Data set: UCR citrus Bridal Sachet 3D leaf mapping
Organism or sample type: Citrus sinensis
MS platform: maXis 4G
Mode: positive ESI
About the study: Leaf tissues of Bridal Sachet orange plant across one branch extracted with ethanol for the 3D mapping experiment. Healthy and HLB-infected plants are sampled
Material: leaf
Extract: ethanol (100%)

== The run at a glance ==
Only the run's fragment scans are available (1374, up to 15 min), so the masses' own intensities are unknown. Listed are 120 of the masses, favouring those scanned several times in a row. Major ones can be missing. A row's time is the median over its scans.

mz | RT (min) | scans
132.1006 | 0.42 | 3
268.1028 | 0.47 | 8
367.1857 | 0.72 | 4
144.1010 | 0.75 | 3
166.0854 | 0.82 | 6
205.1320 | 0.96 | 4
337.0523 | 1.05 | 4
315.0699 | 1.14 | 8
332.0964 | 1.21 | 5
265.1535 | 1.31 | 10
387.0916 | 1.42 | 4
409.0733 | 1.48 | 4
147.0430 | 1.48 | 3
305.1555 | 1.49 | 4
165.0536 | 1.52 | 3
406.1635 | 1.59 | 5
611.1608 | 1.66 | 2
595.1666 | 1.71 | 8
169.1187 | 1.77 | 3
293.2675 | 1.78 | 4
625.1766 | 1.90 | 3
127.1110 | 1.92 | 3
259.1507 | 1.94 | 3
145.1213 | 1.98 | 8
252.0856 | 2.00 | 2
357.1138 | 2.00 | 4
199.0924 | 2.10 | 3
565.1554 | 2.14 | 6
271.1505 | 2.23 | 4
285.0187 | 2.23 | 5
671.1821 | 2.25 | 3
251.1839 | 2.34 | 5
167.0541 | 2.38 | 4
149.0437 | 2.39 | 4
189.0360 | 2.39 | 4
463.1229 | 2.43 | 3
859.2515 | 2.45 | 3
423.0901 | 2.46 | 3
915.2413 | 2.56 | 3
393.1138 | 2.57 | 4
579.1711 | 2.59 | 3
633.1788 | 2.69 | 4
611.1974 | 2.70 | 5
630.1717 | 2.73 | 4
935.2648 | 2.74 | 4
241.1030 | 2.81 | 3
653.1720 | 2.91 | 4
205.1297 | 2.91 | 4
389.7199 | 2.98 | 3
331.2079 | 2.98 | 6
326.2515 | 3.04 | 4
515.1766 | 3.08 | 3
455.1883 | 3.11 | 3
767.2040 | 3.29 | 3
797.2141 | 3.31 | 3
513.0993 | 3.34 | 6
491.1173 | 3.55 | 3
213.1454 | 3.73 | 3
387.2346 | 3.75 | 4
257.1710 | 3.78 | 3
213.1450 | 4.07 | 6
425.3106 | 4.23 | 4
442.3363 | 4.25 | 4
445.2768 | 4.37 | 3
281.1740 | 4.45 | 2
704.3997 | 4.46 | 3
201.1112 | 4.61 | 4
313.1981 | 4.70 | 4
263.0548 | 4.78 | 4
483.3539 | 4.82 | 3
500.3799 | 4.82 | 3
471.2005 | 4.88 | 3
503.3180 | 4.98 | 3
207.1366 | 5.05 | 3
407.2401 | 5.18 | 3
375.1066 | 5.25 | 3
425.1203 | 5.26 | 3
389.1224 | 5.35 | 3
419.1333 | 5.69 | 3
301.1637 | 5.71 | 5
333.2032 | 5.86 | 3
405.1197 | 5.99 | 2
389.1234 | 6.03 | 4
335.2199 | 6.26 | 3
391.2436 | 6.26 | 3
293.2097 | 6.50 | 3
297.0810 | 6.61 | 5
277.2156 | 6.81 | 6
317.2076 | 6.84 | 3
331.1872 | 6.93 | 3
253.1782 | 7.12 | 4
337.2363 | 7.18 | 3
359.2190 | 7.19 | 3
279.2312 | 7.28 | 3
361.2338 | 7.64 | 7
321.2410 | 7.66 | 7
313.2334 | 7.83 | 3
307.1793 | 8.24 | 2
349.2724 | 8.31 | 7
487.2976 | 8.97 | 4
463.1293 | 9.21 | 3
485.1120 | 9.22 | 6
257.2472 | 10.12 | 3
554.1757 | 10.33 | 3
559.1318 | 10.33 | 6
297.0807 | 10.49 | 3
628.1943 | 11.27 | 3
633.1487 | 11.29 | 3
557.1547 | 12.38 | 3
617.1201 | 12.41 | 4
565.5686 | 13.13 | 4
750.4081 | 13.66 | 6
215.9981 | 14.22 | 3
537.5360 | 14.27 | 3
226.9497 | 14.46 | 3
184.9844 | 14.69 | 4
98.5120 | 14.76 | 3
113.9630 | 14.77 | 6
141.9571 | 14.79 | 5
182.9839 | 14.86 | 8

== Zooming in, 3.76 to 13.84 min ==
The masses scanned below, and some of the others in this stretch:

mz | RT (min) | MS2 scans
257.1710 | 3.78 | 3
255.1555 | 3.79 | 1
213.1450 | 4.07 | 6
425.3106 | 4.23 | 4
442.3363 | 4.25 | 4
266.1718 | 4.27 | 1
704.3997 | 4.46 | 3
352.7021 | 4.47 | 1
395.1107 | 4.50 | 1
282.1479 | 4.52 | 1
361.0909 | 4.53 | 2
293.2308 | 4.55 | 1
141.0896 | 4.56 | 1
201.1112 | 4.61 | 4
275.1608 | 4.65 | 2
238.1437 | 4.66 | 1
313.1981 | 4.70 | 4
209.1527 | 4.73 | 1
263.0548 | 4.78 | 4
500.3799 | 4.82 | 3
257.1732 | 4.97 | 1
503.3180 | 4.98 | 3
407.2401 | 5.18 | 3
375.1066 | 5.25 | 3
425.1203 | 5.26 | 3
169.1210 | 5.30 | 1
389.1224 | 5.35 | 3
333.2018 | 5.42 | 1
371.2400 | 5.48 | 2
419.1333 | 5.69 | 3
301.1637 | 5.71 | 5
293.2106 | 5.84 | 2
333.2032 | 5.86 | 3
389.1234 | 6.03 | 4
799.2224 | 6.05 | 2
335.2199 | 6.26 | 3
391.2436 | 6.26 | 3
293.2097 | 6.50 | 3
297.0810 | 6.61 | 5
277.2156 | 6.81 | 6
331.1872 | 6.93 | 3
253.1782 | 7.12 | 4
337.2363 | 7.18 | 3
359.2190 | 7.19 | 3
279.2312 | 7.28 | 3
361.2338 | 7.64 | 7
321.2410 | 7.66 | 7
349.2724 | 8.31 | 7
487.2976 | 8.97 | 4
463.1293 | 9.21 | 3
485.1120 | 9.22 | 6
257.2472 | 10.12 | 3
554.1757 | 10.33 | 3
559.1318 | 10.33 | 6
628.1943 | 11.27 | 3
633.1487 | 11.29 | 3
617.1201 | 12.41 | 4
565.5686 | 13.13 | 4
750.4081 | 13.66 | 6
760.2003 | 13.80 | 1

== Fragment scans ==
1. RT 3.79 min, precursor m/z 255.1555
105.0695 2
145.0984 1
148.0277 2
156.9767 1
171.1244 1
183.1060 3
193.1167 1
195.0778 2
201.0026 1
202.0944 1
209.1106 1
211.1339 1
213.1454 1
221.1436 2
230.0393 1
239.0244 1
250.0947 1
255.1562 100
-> Precursor loses C2H2O to 213.1454.

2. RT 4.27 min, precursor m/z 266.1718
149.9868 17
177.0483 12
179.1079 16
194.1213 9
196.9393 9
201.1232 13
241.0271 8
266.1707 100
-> The ion is C13H25NNaO3+. This ion alone may not settle the call.

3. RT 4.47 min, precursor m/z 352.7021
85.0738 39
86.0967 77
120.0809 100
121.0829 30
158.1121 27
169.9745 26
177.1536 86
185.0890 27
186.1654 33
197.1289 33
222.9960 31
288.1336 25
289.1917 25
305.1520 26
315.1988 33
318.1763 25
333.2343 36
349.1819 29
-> Fragments with one fitting formula: 120.0809 C8H10N+, 86.0967 C5H12N+.

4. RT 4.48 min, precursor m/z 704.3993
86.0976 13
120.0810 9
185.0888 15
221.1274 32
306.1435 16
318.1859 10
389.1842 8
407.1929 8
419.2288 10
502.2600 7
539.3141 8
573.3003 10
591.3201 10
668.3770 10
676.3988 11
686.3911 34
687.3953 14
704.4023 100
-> Ion C34H54N7O9+, likely [M+H]+ of C34H53N7O9; structure open. Estimated probability 0.85. Likely class: Carboxylic acids and derivatives.
Assigned peaks:
  704.4023 = C34H54N7O9+ precursor
  686.3911 = C34H52N7O8+ loss of H2O
  676.3988 = C33H54N7O8+ loss of CO
  668.3770 = C34H50N7O7+ loss of 2 H2O
  221.1274 = C12H17N2O2+
  120.0810 = C8H10N+
  86.0976 = C5H12N+

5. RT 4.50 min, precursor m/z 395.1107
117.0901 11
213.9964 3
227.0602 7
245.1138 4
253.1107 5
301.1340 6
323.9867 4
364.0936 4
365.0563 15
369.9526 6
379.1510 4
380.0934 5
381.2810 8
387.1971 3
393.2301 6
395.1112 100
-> Tentative composition C20H20NaO7+. This scan alone may not settle the call.

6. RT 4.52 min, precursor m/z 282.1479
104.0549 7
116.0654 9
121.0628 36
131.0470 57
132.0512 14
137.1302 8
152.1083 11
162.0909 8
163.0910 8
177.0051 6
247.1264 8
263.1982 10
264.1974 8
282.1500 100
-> Tentative composition C18H20NO2+. This scan alone may not settle the call.

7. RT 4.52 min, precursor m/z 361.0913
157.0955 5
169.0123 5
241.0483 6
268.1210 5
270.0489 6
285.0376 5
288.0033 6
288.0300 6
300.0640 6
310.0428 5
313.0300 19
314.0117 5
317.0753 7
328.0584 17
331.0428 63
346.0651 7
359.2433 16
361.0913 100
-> Ion C18H17O8+, likely [M+H]+ of C18H16O8; structure open. Estimated probability 0.93. Likely class: Flavonoids.
Chance of each structure for C18H16O8 [M+H]+:
  Sideritoflavone, COc1c(OC)c(O)c2c(=O)cc(-c3ccc(O)c(O)c3)oc2c1OC (0.11)
  Thymonin, COc1cc(-c2cc(=O)c3c(O)c(O)c(OC)c(OC)c3o2)ccc1O (0.06)
  Acerosin, COc1ccc(-c2cc(=O)c3c(O)c(OC)c(O)c(OC)c3o2)cc1O (0.04)
  Sudachitin, COc1cc(-c2cc(=O)c3c(O)c(OC)c(O)c(OC)c3o2)ccc1O (0.03)
  COc1c(O)c(OC)c2c(=O)cc(-c3ccc(O)c(O)c3)oc2c1OC (0.03)
  other (0.73)
Assigned peaks:
  361.0913 = C18H17O8+ precursor
  331.0428 = C16H11O8+ loss of C2H6
  313.0300 = C16H9O7+
  285.0376 = C15H9O6+ loss of C3H8O2
  241.0483 = C14H9O4+
  169.0123 = C7H5O5+

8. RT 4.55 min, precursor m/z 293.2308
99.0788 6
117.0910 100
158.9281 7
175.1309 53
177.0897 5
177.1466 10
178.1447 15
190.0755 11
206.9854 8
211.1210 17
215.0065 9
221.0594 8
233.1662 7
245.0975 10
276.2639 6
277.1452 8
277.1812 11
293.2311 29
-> Ion C15H33O5+, likely [M+H]+ of C15H32O5; structure open. Estimated probability 0.91. Likely class: Organooxygen compounds. This scan alone may not settle the call.
Chance of each structure for C15H32O5 [M+H]+:
  CC(O)COC(C)COC(C)COC(C)COC(C)C (0.13)
  CC(C)OC(C)COC(C)COC(C)COC(C)CO (0.03)
  other (0.84)
Assigned peaks:
  293.2311 = C15H33O5+ precursor
  177.1466 = C9H21O3+
  175.1309 = C9H19O3+
  117.0910 = C6H13O2+
  99.0788 = C6H11O+

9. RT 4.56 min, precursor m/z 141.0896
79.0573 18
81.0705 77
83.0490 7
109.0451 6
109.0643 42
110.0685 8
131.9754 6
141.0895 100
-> Tentative composition C8H13O2+. This scan alone may not settle the call. Estimated probability 0.82.
Chance of each structure for C8H12O2 [M+H]+:
  methyl (E)-3-[(1R,2S)-2-methylcyclopropyl]prop-2-enoate, COC(=O)C=CC1CC1C (0.07)
  C=C1CC(C(=O)OC)C1C (0.04)
  methyl cyclohexene-1-carboxylate, COC(=O)C1=CCCCC1 (0.04)
  other (0.85)
Assigned peaks:
  141.0895 = C8H13O2+ precursor
  109.0643 = C7H9O+ loss of CH4O
  83.0490 = C5H7O+ loss of C3H6O
  81.0705 = C6H9+ loss of C2H4O2

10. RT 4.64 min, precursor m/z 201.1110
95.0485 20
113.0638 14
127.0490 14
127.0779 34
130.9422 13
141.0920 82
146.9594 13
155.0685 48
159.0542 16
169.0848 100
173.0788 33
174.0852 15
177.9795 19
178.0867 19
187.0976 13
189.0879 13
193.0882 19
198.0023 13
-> Tentative composition C10H17O4+. Estimated probability 0.55.
Assigned peaks:
  187.0976 = C9H15O4+ loss of CH2
  173.0788 = C8H13O4+ loss of C2H4
  169.0848 = C9H13O3+ loss of CH4O
  155.0685 = C8H11O3+ loss of C2H6O
  141.0920 = C8H13O2+ loss of C2H4O2
  95.0485 = C6H7O+

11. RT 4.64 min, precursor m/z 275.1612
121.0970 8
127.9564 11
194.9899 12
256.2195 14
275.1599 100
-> The ion is C15H24NaO3+. This ion alone may not settle the call.

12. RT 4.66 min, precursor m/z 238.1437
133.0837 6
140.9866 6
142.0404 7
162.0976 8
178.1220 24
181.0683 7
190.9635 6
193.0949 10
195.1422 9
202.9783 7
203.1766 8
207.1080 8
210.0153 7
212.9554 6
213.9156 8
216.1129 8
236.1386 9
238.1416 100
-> The ion is C13H20NO3+. This scan alone may not settle the call.

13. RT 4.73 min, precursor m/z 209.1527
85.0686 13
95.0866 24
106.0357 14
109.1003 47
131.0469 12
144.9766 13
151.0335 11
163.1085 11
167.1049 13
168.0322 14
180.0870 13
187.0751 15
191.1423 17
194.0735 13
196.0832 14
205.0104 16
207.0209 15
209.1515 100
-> Tentative composition C13H21O2+.

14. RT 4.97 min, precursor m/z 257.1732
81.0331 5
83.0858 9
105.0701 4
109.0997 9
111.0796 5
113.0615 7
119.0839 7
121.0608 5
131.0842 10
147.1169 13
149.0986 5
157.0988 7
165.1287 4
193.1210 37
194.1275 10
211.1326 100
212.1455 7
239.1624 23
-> Tentative composition C14H25O4+. Estimated probability 0.55.
Assigned peaks:
  239.1624 = C14H23O3+ loss of H2O
  211.1326 = C12H19O3+ loss of C2H6O
  193.1210 = C12H17O2+
  147.1169 = C11H15+
  131.0842 = C10H11+
  119.0839 = C9H11+
  111.0796 = C7H11O+
  109.0997 = C8H13+
  105.0701 = C8H9+
  83.0858 = C6H11+
  81.0331 = C5H5O+

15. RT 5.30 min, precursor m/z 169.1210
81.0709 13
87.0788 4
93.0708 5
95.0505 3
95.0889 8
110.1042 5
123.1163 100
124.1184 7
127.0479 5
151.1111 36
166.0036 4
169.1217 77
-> The ion is C10H17O2+. Estimated probability 1.00.
Assigned peaks:
  169.1217 = C10H17O2+ precursor
  151.1111 = C10H15O+ loss of H2O
  123.1163 = C9H15+ loss of CH2O2
  93.0708 = C7H9+ loss of C3H8O2
  87.0788 = C5H11O+ loss of C5H6O
  81.0709 = C6H9+ loss of C4H8O2

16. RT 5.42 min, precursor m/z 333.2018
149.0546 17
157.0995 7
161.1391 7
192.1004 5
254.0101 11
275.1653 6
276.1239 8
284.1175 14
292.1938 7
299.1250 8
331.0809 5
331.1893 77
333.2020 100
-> Tentative composition C18H30NaO4+. This ion alone may not settle the call.

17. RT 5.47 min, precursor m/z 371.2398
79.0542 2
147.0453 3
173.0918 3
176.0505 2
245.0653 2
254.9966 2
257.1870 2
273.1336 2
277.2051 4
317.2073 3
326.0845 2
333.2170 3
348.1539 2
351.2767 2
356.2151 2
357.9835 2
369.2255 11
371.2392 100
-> Precursor loses 3 H2O to 317.2073. Fragments with one fitting formula: 79.0542 C6H7+.

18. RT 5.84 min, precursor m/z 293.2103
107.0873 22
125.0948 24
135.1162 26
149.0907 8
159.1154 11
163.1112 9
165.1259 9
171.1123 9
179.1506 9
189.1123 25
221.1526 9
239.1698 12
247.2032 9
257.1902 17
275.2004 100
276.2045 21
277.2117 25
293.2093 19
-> The ion is C18H29O3+. Estimated probability 0.94.
Assigned peaks:
  293.2093 = C18H29O3+ precursor
  275.2004 = C18H27O2+ loss of H2O
  257.1902 = C18H25O+ loss of 2 H2O
  247.2032 = C17H27O+ loss of CH2O2
  221.1526 = C14H21O2+ loss of C4H8O
  165.1259 = C11H17O+
  163.1112 = C11H15O+
  159.1154 = C12H15+
  135.1162 = C10H15+
  125.0948 = C8H13O+

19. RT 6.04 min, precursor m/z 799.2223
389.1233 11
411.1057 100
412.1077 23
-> The ion is C40H40NaO16+. Estimated probability 0.98.
Assigned peaks:
  389.1233 = C20H21O8+

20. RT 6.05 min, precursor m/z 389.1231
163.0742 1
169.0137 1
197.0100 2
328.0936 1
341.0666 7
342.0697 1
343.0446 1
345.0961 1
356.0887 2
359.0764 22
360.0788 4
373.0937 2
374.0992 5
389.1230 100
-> C20H20O8, seen as [M+H]+. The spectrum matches 5-Demethylnobiletin, COc1ccc(-c2cc(=O)c3c(O)c(OC)c(OC)c(OC)c3o2)cc1OC (MSI level 2). Regioisomers cannot be ruled out by MS2.
Assigned peaks:
  389.1230 = C20H21O8+ precursor
  373.0937 = C19H17O8+ loss of CH4
  359.0764 = C18H15O8+ loss of C2H6
  345.0961 = C18H17O7+ loss of C2H4O
  341.0666 = C18H13O7+
  169.0137 = C7H5O5+
  163.0742 = C10H11O2+

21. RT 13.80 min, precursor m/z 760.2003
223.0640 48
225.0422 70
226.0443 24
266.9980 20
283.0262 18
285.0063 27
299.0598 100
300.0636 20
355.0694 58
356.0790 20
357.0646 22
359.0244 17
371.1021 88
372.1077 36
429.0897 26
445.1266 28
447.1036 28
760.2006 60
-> Likely siloxane background ion. Estimated probability 0.95.

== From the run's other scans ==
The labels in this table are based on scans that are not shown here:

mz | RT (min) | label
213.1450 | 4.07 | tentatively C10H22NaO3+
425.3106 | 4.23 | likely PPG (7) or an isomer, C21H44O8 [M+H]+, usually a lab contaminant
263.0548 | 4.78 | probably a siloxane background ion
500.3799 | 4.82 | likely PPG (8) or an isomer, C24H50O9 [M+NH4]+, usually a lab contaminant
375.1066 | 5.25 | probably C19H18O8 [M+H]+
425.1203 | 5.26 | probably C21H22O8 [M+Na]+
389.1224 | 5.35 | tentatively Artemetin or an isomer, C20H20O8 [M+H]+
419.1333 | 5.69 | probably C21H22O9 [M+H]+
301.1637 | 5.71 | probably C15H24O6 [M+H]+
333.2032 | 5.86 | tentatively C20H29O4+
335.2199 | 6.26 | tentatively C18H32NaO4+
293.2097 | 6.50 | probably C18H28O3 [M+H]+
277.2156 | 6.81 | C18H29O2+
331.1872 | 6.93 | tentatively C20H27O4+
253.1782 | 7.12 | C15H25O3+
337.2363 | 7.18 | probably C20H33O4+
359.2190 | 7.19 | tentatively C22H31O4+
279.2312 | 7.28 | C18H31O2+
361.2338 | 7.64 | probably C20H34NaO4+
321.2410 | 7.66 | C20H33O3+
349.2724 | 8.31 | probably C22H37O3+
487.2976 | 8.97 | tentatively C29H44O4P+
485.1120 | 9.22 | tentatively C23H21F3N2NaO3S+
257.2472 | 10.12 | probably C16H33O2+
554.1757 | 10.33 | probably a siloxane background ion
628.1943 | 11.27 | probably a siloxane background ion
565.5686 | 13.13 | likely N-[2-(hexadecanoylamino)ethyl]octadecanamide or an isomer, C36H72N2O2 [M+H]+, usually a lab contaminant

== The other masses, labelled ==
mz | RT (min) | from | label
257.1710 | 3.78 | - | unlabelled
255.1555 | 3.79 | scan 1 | unlabelled
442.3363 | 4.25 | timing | probably [M+NH4]+ of the molecule that gives 425.3106 (likely PPG (7) or an isomer), usually a lab contaminant
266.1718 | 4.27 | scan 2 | probably C13H25NNaO3+
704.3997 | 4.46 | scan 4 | probably C34H53N7O9 [M+H]+
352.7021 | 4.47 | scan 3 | unlabelled
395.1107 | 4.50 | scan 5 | tentatively C20H20NaO7+
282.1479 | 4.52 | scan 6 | tentatively C18H20NO2+
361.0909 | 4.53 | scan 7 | probably C18H16O8 [M+H]+
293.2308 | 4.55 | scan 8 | probably C15H32O5 [M+H]+
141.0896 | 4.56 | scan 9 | tentatively C8H13O2+
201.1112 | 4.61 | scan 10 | tentatively C10H17O4+
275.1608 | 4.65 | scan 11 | probably C15H24NaO3+
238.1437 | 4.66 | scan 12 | probably C13H20NO3+
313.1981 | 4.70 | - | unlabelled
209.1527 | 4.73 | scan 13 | tentatively C13H21O2+
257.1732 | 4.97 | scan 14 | tentatively C14H25O4+
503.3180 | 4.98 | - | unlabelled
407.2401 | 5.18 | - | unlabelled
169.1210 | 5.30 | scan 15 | C10H17O2+
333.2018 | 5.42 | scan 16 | tentatively C18H30NaO4+
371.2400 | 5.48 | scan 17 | unlabelled
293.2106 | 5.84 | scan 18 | C18H29O3+
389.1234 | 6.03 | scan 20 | putatively 5-Demethylnobiletin, C20H20O8 [M+H]+
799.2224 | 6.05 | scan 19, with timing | probably [2M+Na]+ of the molecule that gives 389.1234 (putatively 5-Demethylnobiletin)
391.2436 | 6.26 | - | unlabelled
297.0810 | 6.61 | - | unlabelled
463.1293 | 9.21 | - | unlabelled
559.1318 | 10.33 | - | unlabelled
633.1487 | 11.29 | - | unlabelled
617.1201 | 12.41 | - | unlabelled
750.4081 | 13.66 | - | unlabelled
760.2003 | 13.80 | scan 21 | probably a siloxane background ion

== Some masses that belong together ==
- At 4.23 min, 2 masses probably come from one molecule, likely PPG (7) or an isomer (C21H44O8), usually a lab contaminant: 425.3106 [M+H]+ and 442.3363 [M+NH4]+.
- At 6.03 min, 2 masses probably come from one molecule, putatively 5-Demethylnobiletin (C20H20O8): 389.1234 [M+H]+ and 799.2224 [2M+Na]+.